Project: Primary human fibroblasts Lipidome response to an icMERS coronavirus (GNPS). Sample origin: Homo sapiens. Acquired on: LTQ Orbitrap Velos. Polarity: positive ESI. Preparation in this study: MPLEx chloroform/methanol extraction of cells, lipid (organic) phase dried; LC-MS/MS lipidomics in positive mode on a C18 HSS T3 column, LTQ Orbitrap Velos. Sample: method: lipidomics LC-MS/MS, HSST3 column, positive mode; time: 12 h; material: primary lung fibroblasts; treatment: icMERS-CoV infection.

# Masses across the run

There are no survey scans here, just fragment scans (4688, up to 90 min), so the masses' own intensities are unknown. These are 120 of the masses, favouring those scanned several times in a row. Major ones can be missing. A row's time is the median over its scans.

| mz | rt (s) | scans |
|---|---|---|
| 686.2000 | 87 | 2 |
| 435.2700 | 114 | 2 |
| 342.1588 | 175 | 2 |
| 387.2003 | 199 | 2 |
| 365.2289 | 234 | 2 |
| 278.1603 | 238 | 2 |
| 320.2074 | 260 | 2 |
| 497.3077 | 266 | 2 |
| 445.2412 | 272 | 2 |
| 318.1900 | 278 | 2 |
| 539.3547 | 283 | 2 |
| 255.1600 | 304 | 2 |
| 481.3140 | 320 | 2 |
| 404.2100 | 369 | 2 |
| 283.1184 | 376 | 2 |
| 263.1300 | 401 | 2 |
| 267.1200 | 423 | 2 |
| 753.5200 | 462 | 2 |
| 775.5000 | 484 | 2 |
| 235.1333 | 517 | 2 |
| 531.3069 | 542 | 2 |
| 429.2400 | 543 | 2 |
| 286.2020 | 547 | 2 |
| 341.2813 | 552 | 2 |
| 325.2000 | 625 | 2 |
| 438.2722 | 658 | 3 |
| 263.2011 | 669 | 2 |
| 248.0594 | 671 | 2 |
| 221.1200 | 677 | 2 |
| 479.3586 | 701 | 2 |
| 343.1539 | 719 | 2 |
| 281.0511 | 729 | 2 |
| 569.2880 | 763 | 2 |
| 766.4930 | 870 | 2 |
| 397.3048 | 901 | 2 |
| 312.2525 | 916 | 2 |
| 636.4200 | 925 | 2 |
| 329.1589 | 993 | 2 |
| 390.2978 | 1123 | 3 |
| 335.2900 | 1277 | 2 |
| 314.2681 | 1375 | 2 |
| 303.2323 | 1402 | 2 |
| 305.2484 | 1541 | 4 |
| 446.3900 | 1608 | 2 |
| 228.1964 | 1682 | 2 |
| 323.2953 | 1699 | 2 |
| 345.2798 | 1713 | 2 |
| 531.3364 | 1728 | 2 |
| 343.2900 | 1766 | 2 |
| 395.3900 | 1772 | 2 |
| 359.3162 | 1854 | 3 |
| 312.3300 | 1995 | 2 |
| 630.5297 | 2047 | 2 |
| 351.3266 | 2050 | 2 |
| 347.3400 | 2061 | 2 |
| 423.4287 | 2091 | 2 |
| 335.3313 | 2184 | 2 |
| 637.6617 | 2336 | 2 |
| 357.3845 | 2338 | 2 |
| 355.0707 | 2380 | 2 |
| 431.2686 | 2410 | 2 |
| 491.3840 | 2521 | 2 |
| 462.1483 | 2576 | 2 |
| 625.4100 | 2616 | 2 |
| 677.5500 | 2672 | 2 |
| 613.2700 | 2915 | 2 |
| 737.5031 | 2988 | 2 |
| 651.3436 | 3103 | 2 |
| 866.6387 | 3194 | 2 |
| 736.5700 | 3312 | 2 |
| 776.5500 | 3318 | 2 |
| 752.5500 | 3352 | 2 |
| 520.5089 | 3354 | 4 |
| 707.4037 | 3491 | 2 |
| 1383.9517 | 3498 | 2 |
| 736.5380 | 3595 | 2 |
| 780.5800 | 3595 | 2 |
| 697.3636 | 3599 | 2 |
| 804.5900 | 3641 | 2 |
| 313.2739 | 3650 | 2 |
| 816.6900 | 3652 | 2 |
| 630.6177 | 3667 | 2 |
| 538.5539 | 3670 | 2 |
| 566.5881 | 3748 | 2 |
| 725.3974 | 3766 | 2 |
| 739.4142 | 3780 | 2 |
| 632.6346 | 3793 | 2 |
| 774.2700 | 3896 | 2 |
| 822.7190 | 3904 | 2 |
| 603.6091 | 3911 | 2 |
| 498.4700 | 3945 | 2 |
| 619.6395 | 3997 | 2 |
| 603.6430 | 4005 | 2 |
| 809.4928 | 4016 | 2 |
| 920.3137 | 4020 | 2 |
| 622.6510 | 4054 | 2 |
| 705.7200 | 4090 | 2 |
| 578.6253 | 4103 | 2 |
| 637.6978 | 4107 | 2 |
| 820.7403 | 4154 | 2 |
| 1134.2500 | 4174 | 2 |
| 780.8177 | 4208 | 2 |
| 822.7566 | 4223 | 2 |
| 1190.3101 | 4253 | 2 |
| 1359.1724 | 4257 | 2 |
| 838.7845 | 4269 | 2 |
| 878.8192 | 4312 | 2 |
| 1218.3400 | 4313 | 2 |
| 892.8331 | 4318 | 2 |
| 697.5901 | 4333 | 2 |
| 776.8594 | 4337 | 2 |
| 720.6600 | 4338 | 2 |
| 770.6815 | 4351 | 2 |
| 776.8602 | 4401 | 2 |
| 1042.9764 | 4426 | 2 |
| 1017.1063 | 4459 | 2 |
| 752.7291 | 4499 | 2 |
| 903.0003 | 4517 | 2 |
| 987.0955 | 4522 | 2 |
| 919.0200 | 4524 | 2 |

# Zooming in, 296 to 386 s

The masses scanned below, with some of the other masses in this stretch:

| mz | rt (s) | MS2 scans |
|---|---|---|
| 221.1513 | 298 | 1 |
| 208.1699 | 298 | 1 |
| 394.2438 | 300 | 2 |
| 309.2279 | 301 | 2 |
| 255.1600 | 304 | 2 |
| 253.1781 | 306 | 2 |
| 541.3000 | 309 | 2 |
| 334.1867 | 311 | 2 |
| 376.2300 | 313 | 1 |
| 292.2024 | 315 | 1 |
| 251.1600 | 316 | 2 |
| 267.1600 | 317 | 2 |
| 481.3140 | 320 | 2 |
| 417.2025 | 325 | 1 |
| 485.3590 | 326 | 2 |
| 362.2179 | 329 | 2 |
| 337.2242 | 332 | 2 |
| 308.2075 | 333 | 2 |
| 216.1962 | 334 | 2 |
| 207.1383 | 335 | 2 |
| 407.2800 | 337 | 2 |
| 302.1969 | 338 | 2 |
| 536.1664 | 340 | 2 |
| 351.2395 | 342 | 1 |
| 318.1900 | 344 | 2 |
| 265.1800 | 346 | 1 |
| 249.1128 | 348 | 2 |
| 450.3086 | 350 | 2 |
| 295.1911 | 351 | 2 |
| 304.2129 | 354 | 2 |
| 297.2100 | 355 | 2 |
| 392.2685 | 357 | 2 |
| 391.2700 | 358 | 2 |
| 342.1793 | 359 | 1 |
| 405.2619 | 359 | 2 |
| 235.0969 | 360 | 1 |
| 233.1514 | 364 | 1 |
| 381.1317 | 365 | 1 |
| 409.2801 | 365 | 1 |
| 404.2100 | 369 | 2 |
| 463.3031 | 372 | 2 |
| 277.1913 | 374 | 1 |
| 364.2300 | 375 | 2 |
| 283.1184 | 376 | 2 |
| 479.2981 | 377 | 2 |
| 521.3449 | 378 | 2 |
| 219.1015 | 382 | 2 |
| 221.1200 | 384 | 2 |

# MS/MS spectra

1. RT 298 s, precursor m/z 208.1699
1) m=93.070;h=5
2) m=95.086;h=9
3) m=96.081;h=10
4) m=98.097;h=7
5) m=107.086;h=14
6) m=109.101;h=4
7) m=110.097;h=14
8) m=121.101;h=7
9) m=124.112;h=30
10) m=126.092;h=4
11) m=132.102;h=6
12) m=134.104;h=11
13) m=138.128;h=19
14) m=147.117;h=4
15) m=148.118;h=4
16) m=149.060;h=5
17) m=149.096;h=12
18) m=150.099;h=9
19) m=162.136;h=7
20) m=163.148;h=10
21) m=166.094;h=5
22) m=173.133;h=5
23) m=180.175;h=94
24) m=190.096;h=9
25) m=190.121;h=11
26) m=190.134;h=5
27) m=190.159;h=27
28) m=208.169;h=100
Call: Composition C13H22NO+; not identified further. This scan alone may not settle the call. (p = 0.90).
Fragment ions:
- 93.070 C7H9+
- 95.086 C7H11+
- 96.081 C6H10N+
- 98.097 C6H12N+
- 107.086 C8H11+
- 109.101 C8H13+ (C5H9NO lost)
- 110.097 C7H12N+ (C6H10O lost)
- 121.101 C9H13+ (C4H9NO lost)
- 124.112 C8H14N+ (C5H8O lost)
- 126.092 C7H12NO+ (C6H10 lost)
- 138.128 C9H16N+ (C4H6O lost)
- 149.096 C10H13O+ (C3H9N lost)
- 163.148 C12H19+ (CH3NO lost)
- 173.133 C13H17+ (H2O + NH3 lost)
- 180.175 C12H22N+ (CO lost)
- 190.159 C13H20N+ (H2O lost)
- 208.169 precursor

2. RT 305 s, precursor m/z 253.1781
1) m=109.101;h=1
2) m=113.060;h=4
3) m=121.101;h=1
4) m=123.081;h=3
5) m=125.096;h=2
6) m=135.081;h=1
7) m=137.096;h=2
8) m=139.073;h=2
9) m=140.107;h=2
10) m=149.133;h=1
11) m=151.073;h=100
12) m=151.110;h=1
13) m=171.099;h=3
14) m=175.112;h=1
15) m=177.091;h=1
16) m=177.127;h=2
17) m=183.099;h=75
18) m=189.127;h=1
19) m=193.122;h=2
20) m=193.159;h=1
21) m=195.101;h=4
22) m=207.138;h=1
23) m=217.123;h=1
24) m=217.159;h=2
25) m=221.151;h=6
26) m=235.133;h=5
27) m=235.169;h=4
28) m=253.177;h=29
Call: Formula candidates: C13H26NaO3+ 0.12. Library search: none.

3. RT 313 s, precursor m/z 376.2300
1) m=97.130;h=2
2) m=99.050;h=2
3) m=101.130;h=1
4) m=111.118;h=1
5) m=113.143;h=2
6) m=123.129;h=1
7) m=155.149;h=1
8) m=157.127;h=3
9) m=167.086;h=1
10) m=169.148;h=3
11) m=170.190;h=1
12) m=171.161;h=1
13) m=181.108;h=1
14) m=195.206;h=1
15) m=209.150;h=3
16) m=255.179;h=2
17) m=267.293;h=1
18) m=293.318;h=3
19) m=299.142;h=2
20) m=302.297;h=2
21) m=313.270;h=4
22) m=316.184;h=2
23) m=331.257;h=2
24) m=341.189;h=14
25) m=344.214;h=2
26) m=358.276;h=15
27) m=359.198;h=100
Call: Ion formula probably C18H34NO7+. This scan alone may not settle the call. Some main peaks are unassigned, so the spectrum may be mixed.

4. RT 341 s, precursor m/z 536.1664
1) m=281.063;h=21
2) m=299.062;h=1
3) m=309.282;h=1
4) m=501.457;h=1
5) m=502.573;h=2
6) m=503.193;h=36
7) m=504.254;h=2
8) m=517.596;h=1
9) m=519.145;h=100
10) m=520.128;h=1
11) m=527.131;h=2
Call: Reads as siloxane background ion. This scan alone may not settle the call. (p = 0.93)

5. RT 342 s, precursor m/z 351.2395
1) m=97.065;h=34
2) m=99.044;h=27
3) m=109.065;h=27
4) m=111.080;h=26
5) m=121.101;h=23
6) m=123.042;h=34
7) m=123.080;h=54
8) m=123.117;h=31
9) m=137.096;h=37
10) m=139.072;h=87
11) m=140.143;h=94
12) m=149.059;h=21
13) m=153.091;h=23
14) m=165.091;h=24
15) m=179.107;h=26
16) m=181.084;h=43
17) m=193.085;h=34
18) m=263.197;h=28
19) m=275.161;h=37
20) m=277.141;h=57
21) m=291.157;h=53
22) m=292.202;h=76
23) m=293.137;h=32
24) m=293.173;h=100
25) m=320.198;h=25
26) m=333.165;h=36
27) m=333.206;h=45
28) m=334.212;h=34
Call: Ion formula probably C17H35O7+. This spectrum alone may not be enough to confirm it.

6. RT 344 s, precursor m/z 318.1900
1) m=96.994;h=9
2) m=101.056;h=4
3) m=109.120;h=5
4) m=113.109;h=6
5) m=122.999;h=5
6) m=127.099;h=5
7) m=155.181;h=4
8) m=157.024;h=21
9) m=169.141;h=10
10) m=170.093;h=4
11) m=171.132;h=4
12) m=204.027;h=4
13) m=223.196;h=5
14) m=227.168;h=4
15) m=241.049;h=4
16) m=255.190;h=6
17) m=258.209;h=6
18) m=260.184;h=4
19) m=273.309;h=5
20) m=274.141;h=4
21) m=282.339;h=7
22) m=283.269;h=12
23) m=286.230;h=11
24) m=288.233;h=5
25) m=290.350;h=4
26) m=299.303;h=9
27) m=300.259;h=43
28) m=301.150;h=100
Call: Composition C15H28NO6+; not identified further. This scan alone may not settle the call.

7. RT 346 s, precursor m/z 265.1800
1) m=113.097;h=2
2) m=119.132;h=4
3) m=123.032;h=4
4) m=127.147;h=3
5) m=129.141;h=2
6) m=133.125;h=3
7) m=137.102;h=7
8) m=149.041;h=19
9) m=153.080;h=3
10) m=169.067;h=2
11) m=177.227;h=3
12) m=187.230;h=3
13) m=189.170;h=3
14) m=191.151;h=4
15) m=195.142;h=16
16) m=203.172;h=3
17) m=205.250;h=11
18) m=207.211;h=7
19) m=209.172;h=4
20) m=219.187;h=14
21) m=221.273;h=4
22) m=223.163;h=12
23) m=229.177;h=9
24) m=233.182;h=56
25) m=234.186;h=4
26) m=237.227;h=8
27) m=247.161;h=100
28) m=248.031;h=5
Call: Ion formula probably C16H25O3+. This scan alone may not settle the call. Some main peaks are unassigned, so the spectrum may be mixed.

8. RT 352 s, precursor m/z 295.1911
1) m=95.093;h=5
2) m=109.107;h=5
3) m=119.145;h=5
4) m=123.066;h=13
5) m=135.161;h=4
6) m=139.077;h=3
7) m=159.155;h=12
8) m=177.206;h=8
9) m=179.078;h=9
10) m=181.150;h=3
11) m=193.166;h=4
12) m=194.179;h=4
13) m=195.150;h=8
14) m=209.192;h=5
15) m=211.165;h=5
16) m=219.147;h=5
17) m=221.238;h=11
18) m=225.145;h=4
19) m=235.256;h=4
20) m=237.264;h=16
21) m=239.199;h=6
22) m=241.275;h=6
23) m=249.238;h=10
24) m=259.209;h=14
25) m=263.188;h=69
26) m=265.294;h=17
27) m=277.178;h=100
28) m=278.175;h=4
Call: Ion formula probably C17H27O4+. Some main peaks are unassigned, so the spectrum may be mixed.

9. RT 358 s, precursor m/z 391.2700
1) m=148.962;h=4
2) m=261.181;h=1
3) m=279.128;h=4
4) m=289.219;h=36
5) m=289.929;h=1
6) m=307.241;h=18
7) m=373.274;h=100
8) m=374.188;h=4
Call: Composition C21H35N4O3+; not identified further. This scan alone may not settle the call. Some main peaks are unassigned, so the spectrum may be mixed.

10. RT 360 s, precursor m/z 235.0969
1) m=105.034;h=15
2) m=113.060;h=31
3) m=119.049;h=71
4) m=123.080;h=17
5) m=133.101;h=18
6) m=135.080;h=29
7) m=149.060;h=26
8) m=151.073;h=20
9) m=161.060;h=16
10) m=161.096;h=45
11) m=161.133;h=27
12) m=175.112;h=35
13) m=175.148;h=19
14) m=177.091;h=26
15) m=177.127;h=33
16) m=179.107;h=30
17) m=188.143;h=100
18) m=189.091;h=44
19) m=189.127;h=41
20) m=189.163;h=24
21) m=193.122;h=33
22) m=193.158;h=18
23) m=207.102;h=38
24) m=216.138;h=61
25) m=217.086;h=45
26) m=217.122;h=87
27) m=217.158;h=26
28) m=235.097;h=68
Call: Likely formula C13H14O4 ([M+H]+, ion C13H15O4+). (p = 0.78).
Fragment ions:
- 105.034 C7H5O+
- 113.060 C6H9O2+
- 119.049 C8H7O+
- 123.080 C8H11O+
- 133.101 C10H13+
- 135.080 C9H11O+
- 149.060 C9H9O2+ (C4H6O2 lost)
- 161.060 C10H9O2+ (C3H6O2 lost)
- 161.096 C11H13O+ (C2H2O3 lost)
- 177.091 C11H13O2+ (C2H2O2 lost)
- 179.107 C11H15O2+ (C2O2 lost)
- 189.091 C12H13O2+ (CH2O2 lost)
- 207.102 C12H15O3+ (CO lost)
- 217.086 C13H13O3+ (H2O lost)
- 235.097 precursor

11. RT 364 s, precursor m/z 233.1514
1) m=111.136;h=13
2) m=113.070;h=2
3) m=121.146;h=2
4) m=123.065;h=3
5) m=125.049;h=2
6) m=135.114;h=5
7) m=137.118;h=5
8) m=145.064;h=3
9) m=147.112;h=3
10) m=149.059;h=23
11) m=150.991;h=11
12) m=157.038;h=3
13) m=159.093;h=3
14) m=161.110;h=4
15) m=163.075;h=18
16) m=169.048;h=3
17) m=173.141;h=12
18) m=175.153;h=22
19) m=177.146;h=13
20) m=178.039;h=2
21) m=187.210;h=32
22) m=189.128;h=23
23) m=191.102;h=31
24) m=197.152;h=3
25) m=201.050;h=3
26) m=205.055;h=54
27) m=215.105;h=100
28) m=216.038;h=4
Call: Ion formula probably C13H22NaO2+. Another ion of the same compound would help confirm this. Some main peaks are unassigned, so the spectrum may be mixed.

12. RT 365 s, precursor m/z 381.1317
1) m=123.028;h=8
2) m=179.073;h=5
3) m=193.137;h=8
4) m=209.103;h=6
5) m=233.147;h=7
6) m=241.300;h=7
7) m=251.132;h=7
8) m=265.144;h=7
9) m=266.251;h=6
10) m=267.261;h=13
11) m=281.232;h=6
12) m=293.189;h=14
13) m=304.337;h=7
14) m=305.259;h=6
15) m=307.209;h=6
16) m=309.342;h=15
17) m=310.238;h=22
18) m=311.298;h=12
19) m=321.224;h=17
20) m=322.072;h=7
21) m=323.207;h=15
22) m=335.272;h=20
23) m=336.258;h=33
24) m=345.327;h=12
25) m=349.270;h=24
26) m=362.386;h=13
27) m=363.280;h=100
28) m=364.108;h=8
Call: Ion formula probably C20H22NaO6+. This scan alone may not settle the call. Some main peaks are unassigned, so the spectrum may be mixed.

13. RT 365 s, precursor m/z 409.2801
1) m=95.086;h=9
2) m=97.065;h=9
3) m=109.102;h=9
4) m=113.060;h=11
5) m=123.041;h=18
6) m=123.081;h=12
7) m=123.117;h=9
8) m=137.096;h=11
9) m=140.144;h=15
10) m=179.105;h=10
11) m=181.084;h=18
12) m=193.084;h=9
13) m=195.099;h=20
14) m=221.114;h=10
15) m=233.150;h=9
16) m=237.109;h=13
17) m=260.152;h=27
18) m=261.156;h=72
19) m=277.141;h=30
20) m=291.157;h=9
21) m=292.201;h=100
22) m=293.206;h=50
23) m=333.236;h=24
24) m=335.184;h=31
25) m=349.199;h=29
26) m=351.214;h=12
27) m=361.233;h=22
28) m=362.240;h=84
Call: Fragments with one fitting formula: 140.144 C9H18N+, 123.117 C9H15+, 109.102 C8H13+, 95.086 C7H11+. No formula scored well. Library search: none.

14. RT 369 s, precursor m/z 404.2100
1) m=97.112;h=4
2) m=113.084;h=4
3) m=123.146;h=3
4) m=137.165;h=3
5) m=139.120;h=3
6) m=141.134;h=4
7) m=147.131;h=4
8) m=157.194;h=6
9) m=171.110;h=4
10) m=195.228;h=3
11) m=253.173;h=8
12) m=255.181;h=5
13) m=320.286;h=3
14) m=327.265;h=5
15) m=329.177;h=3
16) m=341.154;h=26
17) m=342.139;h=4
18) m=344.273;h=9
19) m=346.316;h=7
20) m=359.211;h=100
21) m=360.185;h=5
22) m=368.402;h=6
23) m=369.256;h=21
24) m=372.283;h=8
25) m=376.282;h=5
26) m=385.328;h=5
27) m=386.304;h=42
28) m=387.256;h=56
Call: Ion formula probably C22H30NO6+. This scan alone may not settle the call.

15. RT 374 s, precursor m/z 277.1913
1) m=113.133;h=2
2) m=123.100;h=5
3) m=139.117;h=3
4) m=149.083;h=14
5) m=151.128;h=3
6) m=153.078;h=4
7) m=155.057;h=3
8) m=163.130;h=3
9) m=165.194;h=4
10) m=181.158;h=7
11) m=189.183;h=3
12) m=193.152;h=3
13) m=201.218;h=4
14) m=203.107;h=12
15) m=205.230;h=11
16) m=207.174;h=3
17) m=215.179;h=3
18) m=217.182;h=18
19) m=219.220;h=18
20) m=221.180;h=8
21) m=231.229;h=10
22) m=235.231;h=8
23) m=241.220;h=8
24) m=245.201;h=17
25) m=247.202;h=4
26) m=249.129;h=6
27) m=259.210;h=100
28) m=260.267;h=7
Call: Composition C16H25N2O2+; not identified further. This scan alone may not settle the call. Some main peaks are unassigned, so the spectrum may be mixed.

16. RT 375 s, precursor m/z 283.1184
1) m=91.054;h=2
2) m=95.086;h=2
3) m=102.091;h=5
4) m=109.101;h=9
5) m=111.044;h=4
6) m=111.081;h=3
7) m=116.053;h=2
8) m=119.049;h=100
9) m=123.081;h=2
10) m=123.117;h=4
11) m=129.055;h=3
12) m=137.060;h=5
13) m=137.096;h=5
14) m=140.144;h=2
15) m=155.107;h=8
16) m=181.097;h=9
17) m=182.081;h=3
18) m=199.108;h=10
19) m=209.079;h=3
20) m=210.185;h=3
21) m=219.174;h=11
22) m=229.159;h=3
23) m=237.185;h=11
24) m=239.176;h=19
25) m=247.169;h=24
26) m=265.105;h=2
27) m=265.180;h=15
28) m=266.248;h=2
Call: Likely formula C14H18O6 ([M+H]+, ion C14H19O6+). (p = 0.80).
Fragment ions:
- 109.101 C8H13+
- 119.049 C8H7O+
- 137.060 C8H9O2+
- 137.096 C9H13O+
- 155.107 C9H15O2+

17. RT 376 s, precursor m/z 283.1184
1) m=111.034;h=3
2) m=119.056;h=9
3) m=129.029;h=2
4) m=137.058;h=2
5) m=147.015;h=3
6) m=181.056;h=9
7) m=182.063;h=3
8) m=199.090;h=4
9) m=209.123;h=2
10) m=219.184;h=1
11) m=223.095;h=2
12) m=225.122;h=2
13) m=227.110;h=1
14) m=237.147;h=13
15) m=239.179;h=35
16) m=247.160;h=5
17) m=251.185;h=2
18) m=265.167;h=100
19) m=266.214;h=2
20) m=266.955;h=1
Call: Ion formula probably C14H19O6+. This scan alone may not settle the call. Some main peaks are unassigned, so the spectrum may be mixed.

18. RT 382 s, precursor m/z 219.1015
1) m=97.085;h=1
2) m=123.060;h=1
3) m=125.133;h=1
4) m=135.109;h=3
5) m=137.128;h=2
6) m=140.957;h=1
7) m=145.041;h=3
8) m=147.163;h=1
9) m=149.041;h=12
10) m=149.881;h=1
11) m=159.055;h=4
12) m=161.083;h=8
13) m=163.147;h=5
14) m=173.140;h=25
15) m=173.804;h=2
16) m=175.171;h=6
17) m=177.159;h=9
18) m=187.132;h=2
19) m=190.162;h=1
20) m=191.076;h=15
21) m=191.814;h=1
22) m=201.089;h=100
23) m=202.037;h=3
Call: Composition C13H15O3+; not identified further. This scan alone may not settle the call.

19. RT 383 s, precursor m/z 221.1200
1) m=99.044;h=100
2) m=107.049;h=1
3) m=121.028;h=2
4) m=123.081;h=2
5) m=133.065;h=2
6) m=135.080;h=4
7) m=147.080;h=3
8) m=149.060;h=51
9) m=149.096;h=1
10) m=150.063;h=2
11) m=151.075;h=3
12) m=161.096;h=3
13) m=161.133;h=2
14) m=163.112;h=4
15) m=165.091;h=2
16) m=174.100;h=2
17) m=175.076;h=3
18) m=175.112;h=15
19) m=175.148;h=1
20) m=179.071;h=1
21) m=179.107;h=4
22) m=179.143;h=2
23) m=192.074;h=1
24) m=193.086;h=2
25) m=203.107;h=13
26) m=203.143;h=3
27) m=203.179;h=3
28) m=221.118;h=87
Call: Likely formula C13H16O3 ([M+H]+, ion C13H17O3+). (p = 0.87).
Fragment ions:
- 99.044 C5H7O2+
- 135.080 C9H11O+ (C4H6O2 lost)
- 149.060 C9H9O2+ (C4H8O lost)
- 163.112 C11H15O+ (C2H2O2 lost)
- 175.112 C12H15O+ (CH2O2 lost)
- 203.107 C13H15O2+ (H2O lost)
- 221.118 precursor

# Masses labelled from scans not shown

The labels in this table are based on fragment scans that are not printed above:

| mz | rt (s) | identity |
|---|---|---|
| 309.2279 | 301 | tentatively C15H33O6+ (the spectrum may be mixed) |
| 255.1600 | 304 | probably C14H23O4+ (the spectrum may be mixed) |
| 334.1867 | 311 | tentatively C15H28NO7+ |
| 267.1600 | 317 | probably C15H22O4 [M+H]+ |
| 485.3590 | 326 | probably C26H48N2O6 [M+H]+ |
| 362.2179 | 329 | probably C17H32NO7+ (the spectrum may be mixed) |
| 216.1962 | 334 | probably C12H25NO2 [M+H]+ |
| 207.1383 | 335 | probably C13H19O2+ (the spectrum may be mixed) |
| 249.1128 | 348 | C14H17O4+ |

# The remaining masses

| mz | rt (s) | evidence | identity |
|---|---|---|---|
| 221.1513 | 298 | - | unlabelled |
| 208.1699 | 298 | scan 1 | probably C13H22NO+ |
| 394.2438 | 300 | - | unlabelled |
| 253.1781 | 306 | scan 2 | unlabelled |
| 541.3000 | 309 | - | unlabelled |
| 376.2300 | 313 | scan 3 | tentatively C18H34NO7+ (the spectrum may be mixed) |
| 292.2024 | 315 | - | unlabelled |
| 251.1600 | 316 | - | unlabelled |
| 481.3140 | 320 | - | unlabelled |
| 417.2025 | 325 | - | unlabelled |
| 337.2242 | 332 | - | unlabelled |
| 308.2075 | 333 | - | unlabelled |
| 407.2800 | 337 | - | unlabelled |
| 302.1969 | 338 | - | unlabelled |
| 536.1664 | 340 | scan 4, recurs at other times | probably a siloxane background ion (perhaps background, or a peak's tail) |
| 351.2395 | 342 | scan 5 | tentatively C17H35O7+ |
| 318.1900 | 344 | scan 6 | probably C15H28NO6+ |
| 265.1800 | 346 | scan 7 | tentatively C16H25O3+ (the spectrum may be mixed) |
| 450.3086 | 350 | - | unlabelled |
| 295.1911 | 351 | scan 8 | tentatively C17H27O4+ (the spectrum may be mixed) |
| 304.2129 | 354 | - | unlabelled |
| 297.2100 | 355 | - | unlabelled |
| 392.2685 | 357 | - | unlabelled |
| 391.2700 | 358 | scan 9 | probably C21H35N4O3+ (the spectrum may be mixed) |
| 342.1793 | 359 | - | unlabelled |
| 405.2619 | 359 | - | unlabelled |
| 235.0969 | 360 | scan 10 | probably C13H14O4 [M+H]+ |
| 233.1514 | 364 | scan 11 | tentatively C13H22NaO2+ (the spectrum may be mixed) |
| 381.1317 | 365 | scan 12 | tentatively C20H22NaO6+ (the spectrum may be mixed) |
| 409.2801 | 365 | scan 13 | unlabelled |
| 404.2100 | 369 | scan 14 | tentatively C22H30NO6+ |
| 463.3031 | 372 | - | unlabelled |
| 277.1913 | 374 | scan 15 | probably C16H25N2O2+ (the spectrum may be mixed) |
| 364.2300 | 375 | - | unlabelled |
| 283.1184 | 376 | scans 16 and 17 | probably C14H18O6 [M+H]+ |
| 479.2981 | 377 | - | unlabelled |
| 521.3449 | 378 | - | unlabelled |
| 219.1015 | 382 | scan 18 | probably C13H15O3+ |
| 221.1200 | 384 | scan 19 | probably C13H16O3 [M+H]+ |